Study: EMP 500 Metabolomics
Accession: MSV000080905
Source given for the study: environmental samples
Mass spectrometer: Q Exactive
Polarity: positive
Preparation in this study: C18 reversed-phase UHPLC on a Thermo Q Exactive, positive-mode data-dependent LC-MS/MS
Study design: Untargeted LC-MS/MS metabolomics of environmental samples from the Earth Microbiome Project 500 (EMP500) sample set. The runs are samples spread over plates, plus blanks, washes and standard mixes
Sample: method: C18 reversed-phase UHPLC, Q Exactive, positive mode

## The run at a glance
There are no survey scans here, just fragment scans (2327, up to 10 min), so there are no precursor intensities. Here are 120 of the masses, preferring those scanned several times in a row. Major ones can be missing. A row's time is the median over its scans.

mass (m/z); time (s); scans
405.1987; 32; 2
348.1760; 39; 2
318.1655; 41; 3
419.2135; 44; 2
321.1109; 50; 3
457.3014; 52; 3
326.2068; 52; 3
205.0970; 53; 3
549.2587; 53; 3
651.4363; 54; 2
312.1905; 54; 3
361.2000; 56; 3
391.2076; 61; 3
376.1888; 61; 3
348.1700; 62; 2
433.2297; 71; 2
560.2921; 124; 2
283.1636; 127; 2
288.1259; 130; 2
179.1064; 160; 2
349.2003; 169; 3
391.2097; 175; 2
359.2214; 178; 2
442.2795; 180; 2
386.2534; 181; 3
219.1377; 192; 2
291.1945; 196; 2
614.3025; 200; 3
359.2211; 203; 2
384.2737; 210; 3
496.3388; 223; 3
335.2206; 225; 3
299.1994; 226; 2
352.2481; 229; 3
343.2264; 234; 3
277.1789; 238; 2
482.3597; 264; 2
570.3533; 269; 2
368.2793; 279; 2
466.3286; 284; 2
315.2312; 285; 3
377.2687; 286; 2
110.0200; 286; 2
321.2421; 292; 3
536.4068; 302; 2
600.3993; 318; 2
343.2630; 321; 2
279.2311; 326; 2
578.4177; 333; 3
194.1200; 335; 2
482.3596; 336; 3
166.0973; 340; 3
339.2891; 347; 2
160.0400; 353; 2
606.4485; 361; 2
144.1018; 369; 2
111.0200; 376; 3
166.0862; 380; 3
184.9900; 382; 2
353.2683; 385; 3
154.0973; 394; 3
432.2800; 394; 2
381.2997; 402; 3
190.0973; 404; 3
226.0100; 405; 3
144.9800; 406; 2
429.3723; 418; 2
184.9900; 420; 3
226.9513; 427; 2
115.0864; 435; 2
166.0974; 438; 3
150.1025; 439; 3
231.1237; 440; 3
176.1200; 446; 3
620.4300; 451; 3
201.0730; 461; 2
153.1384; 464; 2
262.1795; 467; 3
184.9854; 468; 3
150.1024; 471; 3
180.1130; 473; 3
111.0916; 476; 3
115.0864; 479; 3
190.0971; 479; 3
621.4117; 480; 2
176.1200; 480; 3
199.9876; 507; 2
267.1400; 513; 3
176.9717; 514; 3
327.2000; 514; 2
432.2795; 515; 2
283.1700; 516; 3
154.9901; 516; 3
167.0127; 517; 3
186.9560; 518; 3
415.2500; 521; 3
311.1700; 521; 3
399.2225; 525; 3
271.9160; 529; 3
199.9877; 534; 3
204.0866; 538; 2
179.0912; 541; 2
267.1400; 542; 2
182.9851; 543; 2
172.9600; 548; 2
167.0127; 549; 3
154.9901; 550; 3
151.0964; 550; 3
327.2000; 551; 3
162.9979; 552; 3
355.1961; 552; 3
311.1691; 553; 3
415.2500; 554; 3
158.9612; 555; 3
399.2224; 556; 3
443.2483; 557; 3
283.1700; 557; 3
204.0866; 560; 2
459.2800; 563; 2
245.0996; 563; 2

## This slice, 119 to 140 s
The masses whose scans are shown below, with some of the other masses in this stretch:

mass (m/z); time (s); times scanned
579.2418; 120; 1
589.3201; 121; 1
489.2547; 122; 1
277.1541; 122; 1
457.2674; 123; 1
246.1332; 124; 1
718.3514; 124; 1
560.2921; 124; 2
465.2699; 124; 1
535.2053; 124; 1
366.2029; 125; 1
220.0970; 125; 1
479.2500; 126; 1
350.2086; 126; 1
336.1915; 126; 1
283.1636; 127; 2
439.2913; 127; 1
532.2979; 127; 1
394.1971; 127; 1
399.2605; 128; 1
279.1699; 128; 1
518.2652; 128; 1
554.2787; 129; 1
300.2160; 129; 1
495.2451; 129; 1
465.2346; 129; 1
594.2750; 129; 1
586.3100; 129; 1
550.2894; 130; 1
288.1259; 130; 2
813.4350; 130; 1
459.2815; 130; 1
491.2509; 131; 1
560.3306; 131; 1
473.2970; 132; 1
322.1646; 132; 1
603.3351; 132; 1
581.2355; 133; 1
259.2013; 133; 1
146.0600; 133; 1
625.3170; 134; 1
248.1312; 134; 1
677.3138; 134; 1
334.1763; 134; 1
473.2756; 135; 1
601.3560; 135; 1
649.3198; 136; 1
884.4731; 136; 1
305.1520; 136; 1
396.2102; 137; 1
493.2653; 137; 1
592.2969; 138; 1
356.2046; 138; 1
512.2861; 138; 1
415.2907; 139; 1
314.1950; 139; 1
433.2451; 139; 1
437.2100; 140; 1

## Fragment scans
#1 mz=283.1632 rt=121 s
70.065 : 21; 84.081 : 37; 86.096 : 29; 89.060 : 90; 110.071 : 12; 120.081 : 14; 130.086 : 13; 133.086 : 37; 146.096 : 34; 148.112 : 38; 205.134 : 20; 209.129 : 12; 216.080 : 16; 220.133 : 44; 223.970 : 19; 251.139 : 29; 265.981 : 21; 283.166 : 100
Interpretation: Best ion formula, uncertain: C14H23N2O4+. This scan alone may not settle the call. Confidence 0.67.
Annotated peaks:
m/z 70.065 C4H8N+
m/z 84.081 C5H10N+
m/z 86.096 C5H12N+
m/z 120.081 C8H10N+
m/z 130.086 C6H12NO2+
m/z 146.096 C10H12N+
m/z 148.112 C10H14N+
m/z 205.134 C12H17N2O+ loss of C2H6O3
m/z 209.129 C11H17N2O2+ loss of C3H6O2
m/z 220.133 C13H18NO2+ loss of CH5NO2
m/z 251.139 C13H19N2O3+ loss of CH4O
m/z 283.166 precursor

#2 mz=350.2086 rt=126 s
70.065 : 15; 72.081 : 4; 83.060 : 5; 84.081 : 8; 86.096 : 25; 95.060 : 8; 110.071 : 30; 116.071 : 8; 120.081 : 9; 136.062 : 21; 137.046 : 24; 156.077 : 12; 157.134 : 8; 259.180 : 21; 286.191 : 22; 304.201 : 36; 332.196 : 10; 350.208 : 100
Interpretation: C18H28N3O4+; most likely C18H27N3O4 as [M+H]+. No structure assigned. This scan alone may not settle the call. Confidence 0.75.
Annotated peaks:
m/z 70.065 C4H8N+
m/z 72.081 C4H10N+
m/z 83.060 C4H7N2+
m/z 84.081 C5H10N+
m/z 86.096 C5H12N+
m/z 95.060 C5H7N2+
m/z 110.071 C5H8N3+
m/z 116.071 C5H10NO2+
m/z 120.081 C8H10N+
m/z 156.077 C6H10N3O2+
m/z 157.134 C8H17N2O+
m/z 259.180 C16H23N2O+ loss of C2H5NO3
m/z 286.191 C17H24N3O+ loss of CH2O2 + H2O
m/z 304.201 C17H26N3O2+ loss of CH2O2
m/z 332.196 C18H26N3O3+ loss of H2O
m/z 350.208 precursor
Chance of each structure for C18H27N3O4 [M+H]+:
6% Ala-Ile-Phe, CCC(C)C(NC(=O)C(C)N)C(=O)NC(Cc1ccccc1)C(=O)O
4% Leu-Ala-Phe, CC(C)CC(N)C(=O)NC(C)C(=O)NC(Cc1ccccc1)C(=O)O
90% something else

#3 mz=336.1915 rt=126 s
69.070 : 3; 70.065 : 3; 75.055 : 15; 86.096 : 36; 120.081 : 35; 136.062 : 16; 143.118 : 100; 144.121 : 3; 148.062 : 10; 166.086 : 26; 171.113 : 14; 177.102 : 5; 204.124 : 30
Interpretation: C17H26N3O4+; most likely C17H25N3O4 as [M+H]+. No structure assigned. Confidence 0.97.
Annotated peaks:
m/z 75.055 C2H7N2O+
m/z 86.096 C5H12N+
m/z 120.081 C8H10N+
m/z 143.118 C7H15N2O+
m/z 166.086 C9H12NO2+
m/z 171.113 C8H15N2O2+
m/z 177.102 C10H13N2O+
Chance of each structure for C17H25N3O4 [M+H]+:
22% Gly-Ile-Phe, CCC(C)C(NC(=O)CN)C(=O)NC(Cc1ccccc1)C(=O)O
19% Gly-Leu-Phe, CC(C)CC(NC(=O)CN)C(=O)NC(Cc1ccccc1)C(=O)O
59% something else

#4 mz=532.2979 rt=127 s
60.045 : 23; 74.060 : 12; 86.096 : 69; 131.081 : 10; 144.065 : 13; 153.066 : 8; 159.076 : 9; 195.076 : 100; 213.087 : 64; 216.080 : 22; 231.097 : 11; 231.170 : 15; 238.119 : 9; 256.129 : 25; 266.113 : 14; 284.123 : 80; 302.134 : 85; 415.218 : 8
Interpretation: Best ion formula, uncertain: C22H46NO13+. This scan alone may not settle the call. Much of the strong signal is not assigned to this ion.

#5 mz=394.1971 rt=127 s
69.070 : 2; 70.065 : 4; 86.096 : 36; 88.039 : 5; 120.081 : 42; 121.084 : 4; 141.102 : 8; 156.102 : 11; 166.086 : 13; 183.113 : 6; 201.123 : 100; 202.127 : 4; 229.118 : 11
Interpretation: Tentatively Asp-Ile-Phe, CCC(C)C(NC(=O)C(N)CC(=O)O)C(=O)NC(Cc1ccccc1)C(=O)O or a related isomer (C19H27N3O6, [M+H]+). Confidence 0.52. Likely class: Polypeptides.
Annotated peaks:
m/z 86.096 C5H12N+
m/z 88.039 C3H6NO2+
m/z 120.081 C8H10N+
m/z 141.102 C7H13N2O+
m/z 156.102 C8H14NO2+
m/z 166.086 C9H12NO2+
m/z 183.113 C9H15N2O2+
m/z 201.123 C9H17N2O3+
m/z 229.118 C10H17N2O4+

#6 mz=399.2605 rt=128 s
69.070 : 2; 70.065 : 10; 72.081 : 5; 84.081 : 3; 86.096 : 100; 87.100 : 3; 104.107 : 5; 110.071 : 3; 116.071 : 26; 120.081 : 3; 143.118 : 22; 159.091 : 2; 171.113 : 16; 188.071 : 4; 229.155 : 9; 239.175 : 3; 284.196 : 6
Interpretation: Tentatively Ile-Gly-Leu-Pro, CCC(C)C(N)C(=O)NCC(=O)NC(CC(C)C)C(=O)N1CCCC1C(=O)O or a related isomer (C19H34N4O5, [M+H]+). Confidence 0.52.
Annotated peaks:
m/z 70.065 C4H8N+
m/z 72.081 C4H10N+
m/z 86.096 C5H12N+
m/z 104.107 C5H14NO+
m/z 116.071 C5H10NO2+
m/z 143.118 C7H15N2O+
m/z 171.113 C8H15N2O2+
m/z 188.071 C11H10NO2+
m/z 229.155 C11H21N2O3+
m/z 284.196 C14H26N3O3+

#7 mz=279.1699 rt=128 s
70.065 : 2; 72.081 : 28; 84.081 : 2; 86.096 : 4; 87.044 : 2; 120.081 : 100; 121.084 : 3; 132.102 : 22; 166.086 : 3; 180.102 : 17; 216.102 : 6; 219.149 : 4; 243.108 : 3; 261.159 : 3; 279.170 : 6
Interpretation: Composition C15H23N2O3+; not identified further. Confidence 0.95. Likely class: Carboxylic acids and derivatives.
Annotated peaks:
m/z 72.081 C4H10N+
m/z 86.096 C5H12N+
m/z 120.081 C8H10N+
m/z 132.102 C6H14NO2+
m/z 180.102 C10H14NO2+ loss of C5H9NO
m/z 216.102 C13H14NO2+
m/z 279.170 precursor

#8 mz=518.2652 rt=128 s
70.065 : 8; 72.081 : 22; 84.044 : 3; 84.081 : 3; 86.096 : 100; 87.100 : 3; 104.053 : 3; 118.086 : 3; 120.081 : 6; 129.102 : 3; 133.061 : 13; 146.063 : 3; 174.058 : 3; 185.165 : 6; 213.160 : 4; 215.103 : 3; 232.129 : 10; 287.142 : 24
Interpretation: Fragments with one fitting formula: 120.081 C8H10N+, 86.096 C5H12N+, 72.081 C4H10N+, 70.065 C4H8N+.

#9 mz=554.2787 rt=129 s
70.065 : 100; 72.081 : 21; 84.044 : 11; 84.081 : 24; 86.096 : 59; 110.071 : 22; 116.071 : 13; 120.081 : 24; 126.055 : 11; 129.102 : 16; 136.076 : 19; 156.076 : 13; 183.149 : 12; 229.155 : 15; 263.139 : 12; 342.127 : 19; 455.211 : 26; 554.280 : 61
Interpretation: Best ion formula, uncertain: C22H45NNaO13+. This ion alone may not settle the call. Confidence 0.81.
Annotated peaks:
m/z 70.065 C4H8N+
m/z 72.081 C4H10N+
m/z 84.044 C4H6NO+
m/z 84.081 C5H10N+
m/z 86.096 C5H12N+
m/z 116.071 C5H10NO2+
m/z 120.081 C8H10N+
m/z 126.055 C6H8NO2+
m/z 136.076 C8H10NO+
m/z 554.280 precursor

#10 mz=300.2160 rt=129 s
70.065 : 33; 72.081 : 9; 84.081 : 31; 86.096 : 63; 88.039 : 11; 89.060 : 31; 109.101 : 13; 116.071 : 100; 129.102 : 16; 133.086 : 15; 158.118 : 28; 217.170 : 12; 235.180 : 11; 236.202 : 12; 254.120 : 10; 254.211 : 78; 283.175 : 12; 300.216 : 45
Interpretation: C16H30NO4+; most likely C16H29NO4 as [M+H]+. No structure assigned. Confidence 0.91. Likely class: Carboxylic acids and derivatives.
Annotated peaks:
m/z 70.065 C4H8N+
m/z 72.081 C4H10N+
m/z 84.081 C5H10N+
m/z 86.096 C5H12N+
m/z 88.039 C3H6NO2+
m/z 109.101 C8H13+
m/z 116.071 C5H10NO2+
m/z 158.118 C8H16NO2+
m/z 254.211 C15H28NO2+ loss of CH2O2
m/z 300.216 precursor

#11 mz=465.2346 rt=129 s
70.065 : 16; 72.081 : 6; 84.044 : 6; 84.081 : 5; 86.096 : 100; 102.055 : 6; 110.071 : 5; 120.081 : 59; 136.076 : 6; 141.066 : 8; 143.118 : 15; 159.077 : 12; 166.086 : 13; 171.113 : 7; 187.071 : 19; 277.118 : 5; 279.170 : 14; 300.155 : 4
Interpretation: Best ion formula, uncertain: C22H33N4O7+. Confidence 0.59.
Annotated peaks:
m/z 70.065 C4H8N+
m/z 72.081 C4H10N+
m/z 84.044 C4H6NO+
m/z 84.081 C5H10N+
m/z 86.096 C5H12N+
m/z 102.055 C4H8NO2+
m/z 110.071 C5H8N3+
m/z 120.081 C8H10N+
m/z 136.076 C8H10NO+
m/z 141.066 C6H9N2O2+
m/z 143.118 C7H15N2O+
m/z 159.077 C6H11N2O3+
m/z 166.086 C9H12NO2+
m/z 171.113 C8H15N2O2+
m/z 187.071 C7H11N2O4+
m/z 277.118 C14H17N2O4+
m/z 279.170 C15H23N2O3+
m/z 300.155 C13H22N3O5+

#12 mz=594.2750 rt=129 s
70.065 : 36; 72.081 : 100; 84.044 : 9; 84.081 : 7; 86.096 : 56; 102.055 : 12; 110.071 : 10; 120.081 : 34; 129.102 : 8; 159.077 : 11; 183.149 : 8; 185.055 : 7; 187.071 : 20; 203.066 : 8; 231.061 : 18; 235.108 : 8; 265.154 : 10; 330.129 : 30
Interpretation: Fragments with one fitting formula: 159.077 C6H11N2O3+, 129.102 C6H13N2O+, 120.081 C8H10N+, 110.071 C5H8N3+, 102.055 C4H8NO2+, 86.096 C5H12N+, 84.081 C5H10N+, 84.044 C4H6NO+, 72.081 C4H10N+, 70.065 C4H8N+.

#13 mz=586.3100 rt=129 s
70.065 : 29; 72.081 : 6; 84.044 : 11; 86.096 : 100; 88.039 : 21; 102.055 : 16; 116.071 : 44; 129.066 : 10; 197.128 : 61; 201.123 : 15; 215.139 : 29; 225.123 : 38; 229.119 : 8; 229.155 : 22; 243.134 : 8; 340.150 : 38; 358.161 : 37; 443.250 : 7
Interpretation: Fragments with one fitting formula: 129.066 C5H9N2O2+, 116.071 C5H10NO2+, 102.055 C4H8NO2+, 88.039 C3H6NO2+, 86.096 C5H12N+, 84.044 C4H6NO+, 72.081 C4H10N+, 70.065 C4H8N+.

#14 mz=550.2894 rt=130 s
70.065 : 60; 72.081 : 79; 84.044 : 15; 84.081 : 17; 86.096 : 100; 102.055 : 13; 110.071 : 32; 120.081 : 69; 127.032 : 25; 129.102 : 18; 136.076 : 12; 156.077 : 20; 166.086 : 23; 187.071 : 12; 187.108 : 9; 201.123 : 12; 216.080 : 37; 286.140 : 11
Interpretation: Candidate ion formulas, none certain: C31H40N3O6+ 0.18. Fragments with one fitting formula: 136.076 C8H10NO+, 120.081 C8H10N+, 102.055 C4H8NO2+, 86.096 C5H12N+, 84.081 C5H10N+, 84.044 C4H6NO+, 72.081 C4H10N+, 70.065 C4H8N+.

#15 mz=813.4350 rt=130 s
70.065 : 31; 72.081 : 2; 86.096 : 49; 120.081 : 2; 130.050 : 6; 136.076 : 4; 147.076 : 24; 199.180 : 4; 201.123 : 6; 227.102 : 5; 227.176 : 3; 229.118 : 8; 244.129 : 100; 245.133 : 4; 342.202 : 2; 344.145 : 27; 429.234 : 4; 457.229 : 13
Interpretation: Fragments with one fitting formula: 147.076 C5H11N2O3+, 130.050 C5H8NO3+, 86.096 C5H12N+, 70.065 C4H8N+.

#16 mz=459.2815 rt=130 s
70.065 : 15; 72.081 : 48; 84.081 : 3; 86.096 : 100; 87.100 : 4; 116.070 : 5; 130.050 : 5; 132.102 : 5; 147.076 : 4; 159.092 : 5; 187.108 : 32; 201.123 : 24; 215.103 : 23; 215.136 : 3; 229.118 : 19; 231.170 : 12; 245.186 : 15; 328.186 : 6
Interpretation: Tentatively CCC(C)C(N)C(=O)NC(CC(C)C)C(=O)NC(CC(=O)O)C(=O)NC(C(=O)O)C(C)C or a related isomer (C21H38N4O7, [M+H]+). Confidence 0.52. Likely class: Polypeptides.
Annotated peaks:
m/z 70.065 C4H8N+
m/z 72.081 C4H10N+
m/z 86.096 C5H12N+
m/z 116.070 C5H10NO2+
m/z 130.050 C5H8NO3+
m/z 132.102 C6H14NO2+
m/z 159.092 C10H11N2+
m/z 187.108 C8H15N2O3+
m/z 201.123 C9H17N2O3+
m/z 215.103 C9H15N2O4+
m/z 229.118 C10H17N2O4+
m/z 231.170 C11H23N2O3+
m/z 245.186 C12H25N2O3+
m/z 328.186 C15H26N3O5+

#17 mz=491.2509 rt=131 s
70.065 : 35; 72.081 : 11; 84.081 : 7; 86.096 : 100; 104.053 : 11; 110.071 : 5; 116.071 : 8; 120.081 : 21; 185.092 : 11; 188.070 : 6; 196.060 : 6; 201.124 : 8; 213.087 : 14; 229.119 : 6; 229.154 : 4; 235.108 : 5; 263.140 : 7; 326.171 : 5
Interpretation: C24H35N4O7+; most likely C24H34N4O7 as [M+H]+. No structure assigned. Confidence 0.83.
Annotated peaks:
m/z 70.065 C4H8N+
m/z 72.081 C4H10N+
m/z 84.081 C5H10N+
m/z 86.096 C5H12N+
m/z 110.071 C5H8N3+
m/z 116.071 C5H10NO2+
m/z 120.081 C8H10N+
m/z 185.092 C8H13N2O3+
m/z 188.070 C11H10NO2+
m/z 196.060 C9H10NO4+
m/z 201.124 C9H17N2O3+
m/z 213.087 C9H13N2O4+
m/z 229.119 C10H17N2O4+
m/z 229.154 C11H21N2O3+
m/z 235.108 C12H15N2O3+
m/z 326.171 C15H24N3O5+
Chance of each structure for C24H34N4O7 [M+H]+:
7% CCC(C)C(NC(=O)C(N)CC(=O)O)C(=O)N1CCCC1C(=O)NC(Cc1ccccc1)C(=O)O
3% CC(C)CC(N)C(=O)NC(CC(=O)O)C(=O)N1CCCC1C(=O)NC(Cc1ccccc1)C(=O)O (in silico)
90% something else

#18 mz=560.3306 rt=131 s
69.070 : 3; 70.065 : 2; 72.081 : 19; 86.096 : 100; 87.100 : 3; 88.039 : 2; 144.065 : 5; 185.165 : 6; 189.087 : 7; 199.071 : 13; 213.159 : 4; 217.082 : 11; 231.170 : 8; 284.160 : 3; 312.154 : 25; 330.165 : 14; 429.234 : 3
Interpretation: C25H46N5O9+; most likely C25H45N5O9 as [M+H]+. No structure assigned. Confidence 0.86. Likely class: Carboxylic acids and derivatives.
Annotated peaks:
m/z 72.081 C4H10N+
m/z 86.096 C5H12N+
m/z 144.065 C6H10NO3+
m/z 185.165 C10H21N2O+
m/z 189.087 C7H13N2O4+
m/z 199.071 C8H11N2O4+
m/z 213.159 C11H21N2O2+
m/z 217.082 C8H13N2O5+
m/z 231.170 C11H23N2O3+
m/z 312.154 C14H22N3O5+
m/z 330.165 C14H24N3O6+

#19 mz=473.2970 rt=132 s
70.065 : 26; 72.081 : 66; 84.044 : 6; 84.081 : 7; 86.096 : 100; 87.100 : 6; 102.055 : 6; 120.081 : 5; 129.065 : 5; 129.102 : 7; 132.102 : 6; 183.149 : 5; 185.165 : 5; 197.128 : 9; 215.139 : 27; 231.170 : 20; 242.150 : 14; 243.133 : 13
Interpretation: C22H41N4O7+; most likely C22H40N4O7 as [M+H]+. No structure assigned. Confidence 0.71.
Annotated peaks:
m/z 70.065 C4H8N+
m/z 72.081 C4H10N+
m/z 84.044 C4H6NO+
m/z 84.081 C5H10N+
m/z 86.096 C5H12N+
m/z 102.055 C4H8NO2+
m/z 120.081 C8H10N+
m/z 129.065 C5H9N2O2+
m/z 129.102 C6H13N2O+
m/z 132.102 C6H14NO2+
m/z 183.149 C10H19N2O+
m/z 185.165 C10H21N2O+
m/z 197.128 C10H17N2O2+
m/z 215.139 C10H19N2O3+
m/z 231.170 C11H23N2O3+
m/z 242.150 C11H20N3O3+
m/z 243.133 C11H19N2O4+

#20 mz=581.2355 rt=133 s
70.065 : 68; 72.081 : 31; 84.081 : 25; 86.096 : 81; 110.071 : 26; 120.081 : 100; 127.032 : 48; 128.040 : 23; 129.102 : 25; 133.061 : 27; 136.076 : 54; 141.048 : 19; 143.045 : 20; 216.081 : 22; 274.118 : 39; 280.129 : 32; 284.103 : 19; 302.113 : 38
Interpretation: Fragments with one fitting formula: 143.045 C5H7N2O3+, 136.076 C8H10NO+, 129.102 C6H13N2O+, 120.081 C8H10N+, 86.096 C5H12N+, 84.081 C5H10N+, 72.081 C4H10N+, 70.065 C4H8N+.

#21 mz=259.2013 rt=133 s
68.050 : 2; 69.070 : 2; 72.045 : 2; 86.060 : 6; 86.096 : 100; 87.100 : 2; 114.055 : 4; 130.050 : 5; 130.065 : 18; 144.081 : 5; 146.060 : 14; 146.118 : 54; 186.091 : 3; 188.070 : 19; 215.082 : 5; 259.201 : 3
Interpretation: C13H27N2O3+; most likely C13H26N2O3 as [M+H]+. No structure assigned. Confidence 0.97. Likely class: Carboxylic acids and derivatives.
Annotated peaks:
m/z 86.060 C4H8NO+
m/z 86.096 C5H12N+
m/z 114.055 C5H8NO2+
m/z 130.050 C5H8NO3+
m/z 130.065 C9H8N+
m/z 146.118 C7H16NO2+
m/z 259.201 precursor

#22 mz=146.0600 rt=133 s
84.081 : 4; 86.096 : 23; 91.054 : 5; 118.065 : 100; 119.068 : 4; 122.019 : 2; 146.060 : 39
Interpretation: Composition C9H8NO+; not identified further. Confidence 1.00.
Annotated peaks:
m/z 91.054 C7H7+ loss of C2HNO
m/z 118.065 C8H8N+ loss of CO
m/z 146.060 precursor

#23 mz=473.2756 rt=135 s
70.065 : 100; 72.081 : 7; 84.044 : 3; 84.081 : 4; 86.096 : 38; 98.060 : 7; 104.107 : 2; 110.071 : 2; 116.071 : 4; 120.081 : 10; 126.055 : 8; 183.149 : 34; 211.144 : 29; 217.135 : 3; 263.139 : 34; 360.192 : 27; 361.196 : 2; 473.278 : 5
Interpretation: C25H37N4O5+; most likely C25H36N4O5 as [M+H]+. No structure assigned. Confidence 0.99.
Annotated peaks:
m/z 70.065 C4H8N+
m/z 72.081 C4H10N+
m/z 86.096 C5H12N+
m/z 98.060 C5H8NO+
m/z 116.071 C5H10NO2+
m/z 120.081 C8H10N+
m/z 126.055 C6H8NO2+
m/z 183.149 C10H19N2O+
m/z 211.144 C11H19N2O2+
m/z 263.139 C14H19N2O3+
m/z 360.192 C19H26N3O4+
m/z 473.278 precursor
Chance of each structure for C25H36N4O5 [M+H]+:
12% CCC(C)C(N)C(=O)N1CCCC1C(=O)N1CCCC1C(=O)NC(Cc1ccccc1)C(=O)O (in silico)
6% CC(C)CC(N)C(=O)N1CCCC1C(=O)N1CCCC1C(=O)NC(Cc1ccccc1)C(=O)O (in silico)
82% something else

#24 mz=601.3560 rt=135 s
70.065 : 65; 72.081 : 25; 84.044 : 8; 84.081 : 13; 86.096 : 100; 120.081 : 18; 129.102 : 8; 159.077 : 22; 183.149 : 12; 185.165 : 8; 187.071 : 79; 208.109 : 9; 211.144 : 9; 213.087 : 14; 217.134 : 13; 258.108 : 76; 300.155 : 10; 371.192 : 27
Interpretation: Best ion formula, uncertain: C27H49N6O9+. This ion alone may not settle the call. Confidence 0.70.
Annotated peaks:
m/z 70.065 C4H8N+
m/z 72.081 C4H10N+
m/z 84.044 C4H6NO+
m/z 84.081 C5H10N+
m/z 86.096 C5H12N+
m/z 120.081 C8H10N+
m/z 129.102 C6H13N2O+
m/z 159.077 C6H11N2O3+
m/z 183.149 C10H19N2O+
m/z 185.165 C10H21N2O+
m/z 187.071 C7H11N2O4+
m/z 208.109 C10H14N3O2+
m/z 211.144 C11H19N2O2+
m/z 217.134 C13H17N2O+
m/z 258.108 C10H16N3O5+
m/z 300.155 C13H22N3O5+
m/z 371.192 C16H27N4O6+

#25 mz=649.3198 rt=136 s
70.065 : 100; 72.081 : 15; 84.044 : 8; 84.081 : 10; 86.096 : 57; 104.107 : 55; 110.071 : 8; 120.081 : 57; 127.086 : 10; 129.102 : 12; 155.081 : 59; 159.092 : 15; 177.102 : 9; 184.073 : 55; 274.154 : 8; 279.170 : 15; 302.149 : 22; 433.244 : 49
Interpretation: Fragments with one fitting formula: 159.092 C10H11N2+, 129.102 C6H13N2O+, 120.081 C8H10N+, 104.107 C5H14NO+, 86.096 C5H12N+, 84.081 C5H10N+, 84.044 C4H6NO+, 72.081 C4H10N+, 70.065 C4H8N+.

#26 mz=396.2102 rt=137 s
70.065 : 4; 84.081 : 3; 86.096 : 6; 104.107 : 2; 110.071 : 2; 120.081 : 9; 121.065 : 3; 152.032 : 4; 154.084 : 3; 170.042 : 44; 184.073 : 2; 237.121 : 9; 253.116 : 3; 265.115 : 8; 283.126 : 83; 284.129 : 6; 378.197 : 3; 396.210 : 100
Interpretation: Candidate ion formulas, none certain: C17H31N3NaO6+ 0.11. Fragments with one fitting formula: 120.081 C8H10N+, 86.096 C5H12N+.

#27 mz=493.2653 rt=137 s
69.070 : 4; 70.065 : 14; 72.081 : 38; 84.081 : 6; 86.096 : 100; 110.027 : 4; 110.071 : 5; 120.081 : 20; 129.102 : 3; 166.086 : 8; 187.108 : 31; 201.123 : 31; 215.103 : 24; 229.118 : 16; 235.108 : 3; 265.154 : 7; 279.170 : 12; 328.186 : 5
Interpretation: C24H37N4O7+; most likely C24H36N4O7 as [M+H]+. No structure assigned. Confidence 0.98. Likely class: Polypeptides.
Annotated peaks:
m/z 70.065 C4H8N+
m/z 72.081 C4H10N+
m/z 84.081 C5H10N+
m/z 86.096 C5H12N+
m/z 110.071 C5H8N3+
m/z 120.081 C8H10N+
m/z 166.086 C9H12NO2+
m/z 187.108 C8H15N2O3+
m/z 201.123 C9H17N2O3+
m/z 215.103 C9H15N2O4+
m/z 229.118 C10H17N2O4+
m/z 265.154 C14H21N2O3+
m/z 279.170 C15H23N2O3+
m/z 328.186 C15H26N3O5+

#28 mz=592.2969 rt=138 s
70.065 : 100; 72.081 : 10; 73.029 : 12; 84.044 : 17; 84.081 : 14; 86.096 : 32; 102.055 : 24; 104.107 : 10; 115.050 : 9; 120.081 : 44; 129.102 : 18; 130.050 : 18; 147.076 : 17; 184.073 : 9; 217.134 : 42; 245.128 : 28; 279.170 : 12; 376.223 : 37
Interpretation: C28H42N5O9+; most likely C28H41N5O9 as [M+H]+. No structure assigned. Confidence 0.78. Likely class: Polypeptides.
Annotated peaks:
m/z 70.065 C4H8N+
m/z 72.081 C4H10N+
m/z 73.029 C3H5O2+
m/z 84.044 C4H6NO+
m/z 84.081 C5H10N+
m/z 86.096 C5H12N+
m/z 102.055 C4H8NO2+
m/z 104.107 C5H14NO+
m/z 115.050 C4H7N2O2+
m/z 120.081 C8H10N+
m/z 129.102 C6H13N2O+
m/z 130.050 C5H8NO3+
m/z 147.076 C5H11N2O3+
m/z 217.134 C13H17N2O+
m/z 245.128 C14H17N2O2+
m/z 279.170 C15H23N2O3+
m/z 376.223 C20H30N3O4+
Chance of each structure for C28H41N5O9 [M+H]+:
13% CCC(C)C(NC(=O)C1CCCN1C(=O)C(N)CCC(=O)O)C(=O)NC(Cc1ccc(O)cc1)C(=O)NC(C)C(=O)O
5% CC(C)CC(NC(=O)C(Cc1ccccc1)NC(=O)C1CCCN1C(=O)C(NC(=O)C(N)CC(=O)O)C(C)O)C(=O)O (in silico)
82% something else

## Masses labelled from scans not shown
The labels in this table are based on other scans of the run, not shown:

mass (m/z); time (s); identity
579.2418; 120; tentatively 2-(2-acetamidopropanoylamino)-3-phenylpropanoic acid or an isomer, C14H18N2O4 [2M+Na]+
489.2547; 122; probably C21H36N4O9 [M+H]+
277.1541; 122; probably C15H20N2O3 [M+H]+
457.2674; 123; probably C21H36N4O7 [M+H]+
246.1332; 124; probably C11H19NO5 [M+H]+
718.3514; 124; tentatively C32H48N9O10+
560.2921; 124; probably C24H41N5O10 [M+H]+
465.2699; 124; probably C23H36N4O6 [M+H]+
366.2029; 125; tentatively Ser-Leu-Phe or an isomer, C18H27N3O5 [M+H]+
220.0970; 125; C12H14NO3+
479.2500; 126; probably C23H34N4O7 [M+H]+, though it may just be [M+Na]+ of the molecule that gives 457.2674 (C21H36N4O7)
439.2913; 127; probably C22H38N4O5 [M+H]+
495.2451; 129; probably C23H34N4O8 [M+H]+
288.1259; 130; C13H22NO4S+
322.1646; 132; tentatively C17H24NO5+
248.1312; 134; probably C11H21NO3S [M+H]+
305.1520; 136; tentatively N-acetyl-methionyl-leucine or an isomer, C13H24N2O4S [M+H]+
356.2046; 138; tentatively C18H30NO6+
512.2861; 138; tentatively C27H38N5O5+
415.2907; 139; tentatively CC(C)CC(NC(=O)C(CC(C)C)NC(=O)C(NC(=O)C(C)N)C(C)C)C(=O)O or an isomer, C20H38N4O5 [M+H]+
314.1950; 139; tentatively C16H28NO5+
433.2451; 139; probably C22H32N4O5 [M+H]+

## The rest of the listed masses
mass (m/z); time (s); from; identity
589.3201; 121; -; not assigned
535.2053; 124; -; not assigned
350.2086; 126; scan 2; probably C18H27N3O4 [M+H]+
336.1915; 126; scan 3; probably C17H25N3O4 [M+H]+
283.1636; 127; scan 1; tentatively C14H23N2O4+
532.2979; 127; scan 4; tentatively C22H46NO13+ (the spectrum may be mixed)
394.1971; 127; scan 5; tentatively Asp-Ile-Phe or an isomer, C19H27N3O6 [M+H]+
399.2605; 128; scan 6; tentatively Ile-Gly-Leu-Pro or an isomer, C19H34N4O5 [M+H]+
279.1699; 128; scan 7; C15H23N2O3+
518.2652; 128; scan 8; not assigned
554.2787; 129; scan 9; tentatively C22H45NNaO13+
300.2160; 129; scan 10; probably C16H29NO4 [M+H]+
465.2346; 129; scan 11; tentatively C22H33N4O7+
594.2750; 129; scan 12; not assigned
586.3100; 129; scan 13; not assigned
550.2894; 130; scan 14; not assigned
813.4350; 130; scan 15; not assigned
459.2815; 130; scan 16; tentatively CCC(C)C(N)C(=O)NC(CC(C)C)C(=O)NC(CC(=O)O)C(=O)NC(C(=O)O)C(C)C or an isomer, C21H38N4O7 [M+H]+
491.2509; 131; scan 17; probably C24H34N4O7 [M+H]+
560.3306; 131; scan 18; probably C25H45N5O9 [M+H]+
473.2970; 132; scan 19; probably C22H40N4O7 [M+H]+
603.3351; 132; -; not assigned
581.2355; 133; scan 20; not assigned
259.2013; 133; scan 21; probably C13H26N2O3 [M+H]+
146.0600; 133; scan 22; C9H8NO+
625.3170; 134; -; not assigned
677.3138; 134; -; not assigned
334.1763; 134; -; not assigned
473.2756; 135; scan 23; probably C25H36N4O5 [M+H]+
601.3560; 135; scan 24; tentatively C27H49N6O9+
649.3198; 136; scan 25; not assigned
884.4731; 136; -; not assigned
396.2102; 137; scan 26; not assigned
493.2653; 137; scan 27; probably C24H36N4O7 [M+H]+
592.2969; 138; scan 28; probably C28H41N5O9 [M+H]+
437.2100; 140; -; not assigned